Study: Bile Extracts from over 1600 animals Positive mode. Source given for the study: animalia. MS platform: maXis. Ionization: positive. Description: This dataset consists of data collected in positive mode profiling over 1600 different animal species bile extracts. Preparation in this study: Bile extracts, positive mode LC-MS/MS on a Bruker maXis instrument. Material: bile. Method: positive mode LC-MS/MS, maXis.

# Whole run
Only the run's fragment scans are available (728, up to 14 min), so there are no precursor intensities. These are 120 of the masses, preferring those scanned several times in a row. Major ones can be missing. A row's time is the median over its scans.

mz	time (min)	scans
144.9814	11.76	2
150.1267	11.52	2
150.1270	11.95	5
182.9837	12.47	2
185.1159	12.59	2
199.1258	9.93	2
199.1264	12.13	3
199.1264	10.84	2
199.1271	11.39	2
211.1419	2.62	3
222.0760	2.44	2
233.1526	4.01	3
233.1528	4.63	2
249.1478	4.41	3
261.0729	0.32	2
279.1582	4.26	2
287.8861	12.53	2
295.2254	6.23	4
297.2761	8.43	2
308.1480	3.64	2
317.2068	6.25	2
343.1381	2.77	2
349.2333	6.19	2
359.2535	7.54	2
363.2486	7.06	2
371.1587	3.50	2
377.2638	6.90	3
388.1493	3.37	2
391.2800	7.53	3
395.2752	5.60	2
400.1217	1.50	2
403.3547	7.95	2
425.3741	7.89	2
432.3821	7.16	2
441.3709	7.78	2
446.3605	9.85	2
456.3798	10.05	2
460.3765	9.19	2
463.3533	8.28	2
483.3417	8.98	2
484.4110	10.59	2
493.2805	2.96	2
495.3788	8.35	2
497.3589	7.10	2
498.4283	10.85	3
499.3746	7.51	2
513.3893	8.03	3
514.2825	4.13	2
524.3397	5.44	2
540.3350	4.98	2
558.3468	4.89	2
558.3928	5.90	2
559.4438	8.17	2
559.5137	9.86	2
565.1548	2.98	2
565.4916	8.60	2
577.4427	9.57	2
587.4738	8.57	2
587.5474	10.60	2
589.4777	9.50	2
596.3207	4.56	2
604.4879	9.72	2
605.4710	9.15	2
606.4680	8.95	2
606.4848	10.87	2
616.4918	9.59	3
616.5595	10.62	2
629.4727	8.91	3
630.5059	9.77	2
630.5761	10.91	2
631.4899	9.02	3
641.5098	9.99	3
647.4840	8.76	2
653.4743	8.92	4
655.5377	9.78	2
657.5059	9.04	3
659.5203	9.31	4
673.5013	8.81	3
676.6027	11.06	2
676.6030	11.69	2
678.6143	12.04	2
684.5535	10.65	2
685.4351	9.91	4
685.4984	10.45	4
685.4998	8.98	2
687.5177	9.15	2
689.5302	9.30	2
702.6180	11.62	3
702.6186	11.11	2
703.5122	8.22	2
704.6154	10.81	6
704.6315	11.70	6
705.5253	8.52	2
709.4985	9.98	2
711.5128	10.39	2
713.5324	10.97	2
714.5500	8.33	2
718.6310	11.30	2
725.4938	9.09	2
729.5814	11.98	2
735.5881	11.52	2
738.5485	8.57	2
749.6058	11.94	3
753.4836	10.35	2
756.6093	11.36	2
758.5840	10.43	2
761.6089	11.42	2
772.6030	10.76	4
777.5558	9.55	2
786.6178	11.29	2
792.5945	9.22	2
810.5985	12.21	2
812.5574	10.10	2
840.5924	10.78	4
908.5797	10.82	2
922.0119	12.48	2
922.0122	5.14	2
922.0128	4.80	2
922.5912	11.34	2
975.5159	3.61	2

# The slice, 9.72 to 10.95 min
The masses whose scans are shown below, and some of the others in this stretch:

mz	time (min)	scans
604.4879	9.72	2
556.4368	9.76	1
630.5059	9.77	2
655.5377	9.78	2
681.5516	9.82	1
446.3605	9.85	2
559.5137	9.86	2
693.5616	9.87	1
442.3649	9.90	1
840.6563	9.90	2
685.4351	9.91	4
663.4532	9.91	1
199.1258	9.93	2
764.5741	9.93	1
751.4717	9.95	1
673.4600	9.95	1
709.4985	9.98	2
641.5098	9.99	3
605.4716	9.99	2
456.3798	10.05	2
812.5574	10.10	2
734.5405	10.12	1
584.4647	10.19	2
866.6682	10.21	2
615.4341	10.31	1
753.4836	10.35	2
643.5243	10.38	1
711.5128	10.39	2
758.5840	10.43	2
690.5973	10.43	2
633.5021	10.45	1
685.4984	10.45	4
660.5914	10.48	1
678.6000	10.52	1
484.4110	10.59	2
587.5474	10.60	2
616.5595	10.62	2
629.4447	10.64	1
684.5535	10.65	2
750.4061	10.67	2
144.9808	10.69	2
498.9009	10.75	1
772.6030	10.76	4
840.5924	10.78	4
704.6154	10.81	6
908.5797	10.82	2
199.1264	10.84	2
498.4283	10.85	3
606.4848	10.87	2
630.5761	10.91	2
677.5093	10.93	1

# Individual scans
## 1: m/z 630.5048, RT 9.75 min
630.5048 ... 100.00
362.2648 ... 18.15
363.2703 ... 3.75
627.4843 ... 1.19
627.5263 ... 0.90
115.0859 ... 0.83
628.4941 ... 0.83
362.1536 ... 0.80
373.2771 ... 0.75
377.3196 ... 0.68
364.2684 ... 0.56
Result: Tentative composition C37H69NNaO5+. Another ion of the same compound would help confirm this.
Peak formulas, by exact mass: m/z 362.2648 C20H37NNaO3+; m/z 630.5048 C37H69NNaO5+ precursor

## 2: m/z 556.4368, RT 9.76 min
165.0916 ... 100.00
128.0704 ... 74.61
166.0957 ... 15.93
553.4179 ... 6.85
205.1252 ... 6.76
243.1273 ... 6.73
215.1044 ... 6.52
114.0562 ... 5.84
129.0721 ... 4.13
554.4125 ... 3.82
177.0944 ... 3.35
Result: Tentative formulas, best first: C32H62NO4S+ 0.10.

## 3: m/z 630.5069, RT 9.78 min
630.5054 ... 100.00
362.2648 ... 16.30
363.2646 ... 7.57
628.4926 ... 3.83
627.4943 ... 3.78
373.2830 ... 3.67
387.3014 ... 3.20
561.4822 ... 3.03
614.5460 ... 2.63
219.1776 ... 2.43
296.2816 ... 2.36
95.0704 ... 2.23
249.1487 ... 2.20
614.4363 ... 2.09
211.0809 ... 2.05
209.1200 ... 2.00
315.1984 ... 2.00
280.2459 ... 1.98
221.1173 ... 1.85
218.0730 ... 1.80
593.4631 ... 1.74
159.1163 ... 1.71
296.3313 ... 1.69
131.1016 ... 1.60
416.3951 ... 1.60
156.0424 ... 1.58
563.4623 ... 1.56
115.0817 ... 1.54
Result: Tentative composition C39H68NO5+.

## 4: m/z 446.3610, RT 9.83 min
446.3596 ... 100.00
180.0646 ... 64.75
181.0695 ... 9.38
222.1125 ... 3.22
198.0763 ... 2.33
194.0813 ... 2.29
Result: Tentative composition C28H48NO3+. This scan alone may not settle the call.
Peak formulas, by exact mass: m/z 180.0646 C9H10NO3+; m/z 222.1125 C12H16NO3+; m/z 446.3596 C28H48NO3+ precursor

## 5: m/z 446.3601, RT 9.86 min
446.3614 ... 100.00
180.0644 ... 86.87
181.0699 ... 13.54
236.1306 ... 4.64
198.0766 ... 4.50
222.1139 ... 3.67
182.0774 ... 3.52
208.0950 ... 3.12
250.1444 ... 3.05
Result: Tentative composition C28H48NO3+. This scan alone may not settle the call.
Peak formulas, by exact mass: m/z 180.0644 C9H10NO3+; m/z 446.3614 C28H48NO3+ precursor

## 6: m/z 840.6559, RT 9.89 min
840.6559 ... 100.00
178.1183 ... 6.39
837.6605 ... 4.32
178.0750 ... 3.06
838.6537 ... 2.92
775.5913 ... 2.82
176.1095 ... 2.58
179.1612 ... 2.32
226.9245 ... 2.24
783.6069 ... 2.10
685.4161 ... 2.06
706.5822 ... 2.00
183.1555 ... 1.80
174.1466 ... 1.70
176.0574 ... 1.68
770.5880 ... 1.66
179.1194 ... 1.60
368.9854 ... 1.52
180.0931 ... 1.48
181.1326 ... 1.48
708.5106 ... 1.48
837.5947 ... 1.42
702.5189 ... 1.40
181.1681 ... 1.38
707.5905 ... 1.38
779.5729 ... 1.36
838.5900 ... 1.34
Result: Tentative composition C48H90NO10+. This scan alone may not settle the call.

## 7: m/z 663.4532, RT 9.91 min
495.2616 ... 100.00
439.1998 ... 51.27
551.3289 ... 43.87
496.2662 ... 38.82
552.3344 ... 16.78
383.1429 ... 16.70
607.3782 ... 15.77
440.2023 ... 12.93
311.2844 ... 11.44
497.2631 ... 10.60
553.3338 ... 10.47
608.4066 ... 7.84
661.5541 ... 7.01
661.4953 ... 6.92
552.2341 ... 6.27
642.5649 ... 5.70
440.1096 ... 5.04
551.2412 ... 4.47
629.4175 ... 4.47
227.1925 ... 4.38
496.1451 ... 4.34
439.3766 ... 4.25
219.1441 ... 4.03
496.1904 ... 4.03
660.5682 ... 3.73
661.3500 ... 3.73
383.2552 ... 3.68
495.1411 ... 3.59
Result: [M+H]+ of C42H63O4P, probably Tris(2,4-di-tert-butylphenyl)phosphate, CC(C)(C)c1ccc(OP(=O)(Oc2ccc(C(C)(C)C)cc2C(C)(C)C)Oc2ccc(C(C)(C)C)cc2C(C)(C)C)c(C(C)(C)C)c1. Likely class: Organic phosphoric acids and derivatives.
Possible structures for C42H63O4P [M+H]+ (probability): Tris(2,4-di-tert-butylphenyl)phosphate, CC(C)(C)c1ccc(OP(=O)(Oc2ccc(C(C)(C)C)cc2C(C)(C)C)Oc2ccc(C(C)(C)C)cc2C(C)(C)C)c(C(C)(C)C)c1 (0.80); not listed (0.20)
Peak formulas, by exact mass: m/z 439.1998 C26H32O4P+; m/z 495.2616 C30H40O4P+; m/z 551.3289 C34H48O4P+

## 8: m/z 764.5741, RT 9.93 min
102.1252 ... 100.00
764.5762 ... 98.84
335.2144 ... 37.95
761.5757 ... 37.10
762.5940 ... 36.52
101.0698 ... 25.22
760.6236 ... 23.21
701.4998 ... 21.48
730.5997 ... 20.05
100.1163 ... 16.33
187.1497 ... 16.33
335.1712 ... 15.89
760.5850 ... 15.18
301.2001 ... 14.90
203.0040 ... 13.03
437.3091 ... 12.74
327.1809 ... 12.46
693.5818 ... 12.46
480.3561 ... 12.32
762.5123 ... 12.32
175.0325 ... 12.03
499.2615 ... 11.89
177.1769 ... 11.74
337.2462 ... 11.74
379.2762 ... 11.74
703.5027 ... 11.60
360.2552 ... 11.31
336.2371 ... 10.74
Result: By mass alone: 101.0698 C4H9N2O+.

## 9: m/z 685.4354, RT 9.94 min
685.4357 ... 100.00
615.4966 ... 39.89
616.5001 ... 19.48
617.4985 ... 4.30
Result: Comes out with scan 7, and together they fit one molecule, C42H63O4P, as [M+H]+ there and [M+Na]+ here. So this ion is probably C42H63NaO4P+.

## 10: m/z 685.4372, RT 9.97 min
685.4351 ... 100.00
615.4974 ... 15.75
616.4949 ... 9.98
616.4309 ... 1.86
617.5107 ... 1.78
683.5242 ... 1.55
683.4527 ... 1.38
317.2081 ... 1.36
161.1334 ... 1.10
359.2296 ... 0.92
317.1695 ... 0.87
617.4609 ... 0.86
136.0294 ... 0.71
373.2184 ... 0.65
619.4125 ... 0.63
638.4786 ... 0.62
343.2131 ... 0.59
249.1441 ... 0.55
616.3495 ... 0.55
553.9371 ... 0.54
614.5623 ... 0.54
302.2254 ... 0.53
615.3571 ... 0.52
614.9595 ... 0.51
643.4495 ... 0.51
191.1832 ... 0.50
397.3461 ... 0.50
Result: Appears at about the same time as scan 7, and together they fit one molecule, C42H63O4P, as [M+H]+ there and [M+Na]+ here. So this ion is probably C42H63NaO4P+.

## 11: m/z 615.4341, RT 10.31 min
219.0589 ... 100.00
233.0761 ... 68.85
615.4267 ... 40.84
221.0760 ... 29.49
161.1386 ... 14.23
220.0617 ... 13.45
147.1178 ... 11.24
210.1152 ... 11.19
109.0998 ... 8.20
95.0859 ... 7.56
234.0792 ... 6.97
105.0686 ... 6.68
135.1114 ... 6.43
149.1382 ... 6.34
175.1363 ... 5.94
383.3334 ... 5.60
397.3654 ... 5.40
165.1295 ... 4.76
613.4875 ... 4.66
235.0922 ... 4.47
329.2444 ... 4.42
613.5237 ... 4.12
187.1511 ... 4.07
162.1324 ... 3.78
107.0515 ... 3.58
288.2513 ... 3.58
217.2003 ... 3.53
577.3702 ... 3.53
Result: By mass alone: 161.1386 C6H17N4O+, 149.1382 C5H17N4O+, 135.1114 C5H15N2O2+, 95.0859 C7H11+.

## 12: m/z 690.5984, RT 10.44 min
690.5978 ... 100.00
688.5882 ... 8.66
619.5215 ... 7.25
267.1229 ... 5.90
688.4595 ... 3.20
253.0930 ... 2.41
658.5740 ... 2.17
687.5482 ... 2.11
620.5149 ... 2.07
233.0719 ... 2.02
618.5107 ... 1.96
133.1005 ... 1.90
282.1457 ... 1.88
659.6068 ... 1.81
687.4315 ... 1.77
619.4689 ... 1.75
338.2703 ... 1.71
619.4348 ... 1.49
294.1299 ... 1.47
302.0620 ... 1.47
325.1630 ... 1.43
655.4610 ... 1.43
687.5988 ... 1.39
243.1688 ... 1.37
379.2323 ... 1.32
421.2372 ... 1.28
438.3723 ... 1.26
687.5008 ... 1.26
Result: Losses from the precursor: CH4O to 658.5740. By mass alone: 133.1005 C10H13+.

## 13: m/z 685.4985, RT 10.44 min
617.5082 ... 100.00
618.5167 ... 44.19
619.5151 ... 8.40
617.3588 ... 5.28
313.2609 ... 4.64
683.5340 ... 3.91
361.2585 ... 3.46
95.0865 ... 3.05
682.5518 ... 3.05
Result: Likely inorganic or metal-containing ion. This scan alone may not settle the call.

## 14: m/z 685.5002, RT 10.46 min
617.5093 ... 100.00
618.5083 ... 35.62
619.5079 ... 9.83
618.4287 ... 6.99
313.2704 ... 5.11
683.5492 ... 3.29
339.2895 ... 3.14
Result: Likely inorganic or metal-containing ion. This scan alone may not settle the call.

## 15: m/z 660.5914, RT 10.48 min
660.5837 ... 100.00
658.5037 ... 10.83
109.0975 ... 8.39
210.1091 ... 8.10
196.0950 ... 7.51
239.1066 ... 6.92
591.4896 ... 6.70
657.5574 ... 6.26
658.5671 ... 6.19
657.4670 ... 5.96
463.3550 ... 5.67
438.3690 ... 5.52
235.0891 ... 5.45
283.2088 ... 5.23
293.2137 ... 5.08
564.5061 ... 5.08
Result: Tentative composition C40H79NNaO4+. Another ion of the same compound would help confirm this.

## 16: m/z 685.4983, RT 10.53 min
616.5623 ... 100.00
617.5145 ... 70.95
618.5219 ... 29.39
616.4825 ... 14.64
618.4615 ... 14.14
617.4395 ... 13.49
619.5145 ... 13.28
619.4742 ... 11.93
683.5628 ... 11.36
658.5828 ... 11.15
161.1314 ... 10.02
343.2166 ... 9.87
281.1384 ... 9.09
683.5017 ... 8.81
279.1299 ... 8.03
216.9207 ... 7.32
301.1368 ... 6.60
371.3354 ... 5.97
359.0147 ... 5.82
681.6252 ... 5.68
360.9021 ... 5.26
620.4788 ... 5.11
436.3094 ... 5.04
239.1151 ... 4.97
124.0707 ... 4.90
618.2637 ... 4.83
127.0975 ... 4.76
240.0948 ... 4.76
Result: Likely siloxane background ion. This scan alone may not settle the call.

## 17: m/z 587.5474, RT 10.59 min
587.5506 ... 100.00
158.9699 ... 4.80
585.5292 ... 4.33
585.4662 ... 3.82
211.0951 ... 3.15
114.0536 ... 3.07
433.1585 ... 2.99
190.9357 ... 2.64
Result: Likely inorganic or metal-containing ion. This scan alone may not settle the call.

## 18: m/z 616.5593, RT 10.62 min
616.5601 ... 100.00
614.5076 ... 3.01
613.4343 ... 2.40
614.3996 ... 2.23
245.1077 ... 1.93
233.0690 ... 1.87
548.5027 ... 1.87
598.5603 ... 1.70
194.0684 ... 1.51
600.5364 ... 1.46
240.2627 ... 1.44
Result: Tentative composition C40H74NO3+. This scan alone may not settle the call.

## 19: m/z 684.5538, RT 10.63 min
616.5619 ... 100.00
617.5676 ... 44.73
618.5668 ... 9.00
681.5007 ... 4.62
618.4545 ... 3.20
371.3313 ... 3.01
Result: Likely inorganic or metal-containing ion.

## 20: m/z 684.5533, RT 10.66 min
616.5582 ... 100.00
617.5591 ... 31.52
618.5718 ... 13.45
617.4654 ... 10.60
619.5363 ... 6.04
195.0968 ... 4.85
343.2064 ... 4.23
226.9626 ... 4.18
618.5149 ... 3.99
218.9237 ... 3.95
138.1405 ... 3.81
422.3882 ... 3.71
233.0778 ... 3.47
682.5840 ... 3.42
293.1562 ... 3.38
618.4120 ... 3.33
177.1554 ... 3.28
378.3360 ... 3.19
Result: Likely inorganic or metal-containing ion.

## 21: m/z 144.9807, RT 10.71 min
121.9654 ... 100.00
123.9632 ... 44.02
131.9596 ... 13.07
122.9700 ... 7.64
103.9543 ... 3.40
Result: Likely inorganic or metal-containing ion.

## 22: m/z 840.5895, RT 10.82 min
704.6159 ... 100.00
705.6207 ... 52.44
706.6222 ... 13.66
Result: Tentative composition C50H83NO7P+.

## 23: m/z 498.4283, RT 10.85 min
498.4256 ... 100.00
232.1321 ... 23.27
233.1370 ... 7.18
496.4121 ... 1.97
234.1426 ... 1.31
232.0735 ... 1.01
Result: Tentative composition C33H56NO2+.
Peak formulas, by exact mass: m/z 232.1321 C14H18NO2+; m/z 498.4256 C33H56NO2+ precursor

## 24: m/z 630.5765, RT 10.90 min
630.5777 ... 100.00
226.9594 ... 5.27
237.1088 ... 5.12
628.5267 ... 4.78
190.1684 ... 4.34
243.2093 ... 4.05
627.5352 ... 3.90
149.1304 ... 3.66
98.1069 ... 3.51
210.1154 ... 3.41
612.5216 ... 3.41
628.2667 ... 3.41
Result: Tentative composition C39H77NNaO3+. This scan alone may not settle the call.

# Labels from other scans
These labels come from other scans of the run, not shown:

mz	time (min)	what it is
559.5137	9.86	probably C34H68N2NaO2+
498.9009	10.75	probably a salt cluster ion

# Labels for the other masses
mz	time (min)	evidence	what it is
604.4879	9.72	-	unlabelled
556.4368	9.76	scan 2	unlabelled
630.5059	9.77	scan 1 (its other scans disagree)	tentatively C37H69NNaO5+
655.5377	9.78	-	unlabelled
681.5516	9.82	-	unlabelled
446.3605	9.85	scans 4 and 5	tentatively C28H48NO3+
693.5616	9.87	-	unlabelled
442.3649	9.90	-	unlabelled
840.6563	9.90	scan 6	tentatively C48H90NO10+
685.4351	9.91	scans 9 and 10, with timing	probably [M+Na]+ of the molecule that gives 663.4532 (likely Tris(2,4-di-tert-butylphenyl)phosphate), usually a lab contaminant
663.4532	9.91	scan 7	likely Tris(2,4-di-tert-butylphenyl)phosphate, C42H63O4P [M+H]+, usually a lab contaminant
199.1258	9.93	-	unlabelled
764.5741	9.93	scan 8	unlabelled
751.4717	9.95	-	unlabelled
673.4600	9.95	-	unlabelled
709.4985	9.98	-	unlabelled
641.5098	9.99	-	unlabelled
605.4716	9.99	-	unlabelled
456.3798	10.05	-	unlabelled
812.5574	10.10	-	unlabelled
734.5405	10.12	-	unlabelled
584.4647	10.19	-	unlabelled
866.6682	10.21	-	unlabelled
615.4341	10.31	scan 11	unlabelled
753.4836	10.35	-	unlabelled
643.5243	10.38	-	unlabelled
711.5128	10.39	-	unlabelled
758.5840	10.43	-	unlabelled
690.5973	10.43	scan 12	unlabelled
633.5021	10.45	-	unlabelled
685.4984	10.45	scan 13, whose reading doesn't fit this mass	unlabelled
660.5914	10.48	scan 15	tentatively C40H79NNaO4+
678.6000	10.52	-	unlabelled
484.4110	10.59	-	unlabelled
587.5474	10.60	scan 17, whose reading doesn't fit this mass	unlabelled
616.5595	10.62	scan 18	tentatively C40H74NO3+
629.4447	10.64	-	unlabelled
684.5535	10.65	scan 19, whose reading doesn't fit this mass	unlabelled
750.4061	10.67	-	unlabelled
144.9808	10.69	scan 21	probably an inorganic or metal-containing ion
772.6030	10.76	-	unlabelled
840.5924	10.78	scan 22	tentatively C50H83NO7P+
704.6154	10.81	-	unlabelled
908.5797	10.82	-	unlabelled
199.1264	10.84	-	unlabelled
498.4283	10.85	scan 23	tentatively C33H56NO2+
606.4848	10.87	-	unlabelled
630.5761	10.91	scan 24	tentatively C39H77NNaO3+
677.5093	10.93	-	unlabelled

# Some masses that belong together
- At 9.91 min, 2 masses probably come from one molecule, likely Tris(2,4-di-tert-butylphenyl)phosphate (C42H63O4P), usually a lab contaminant: 663.4532 [M+H]+ and 685.4351 [M+Na]+.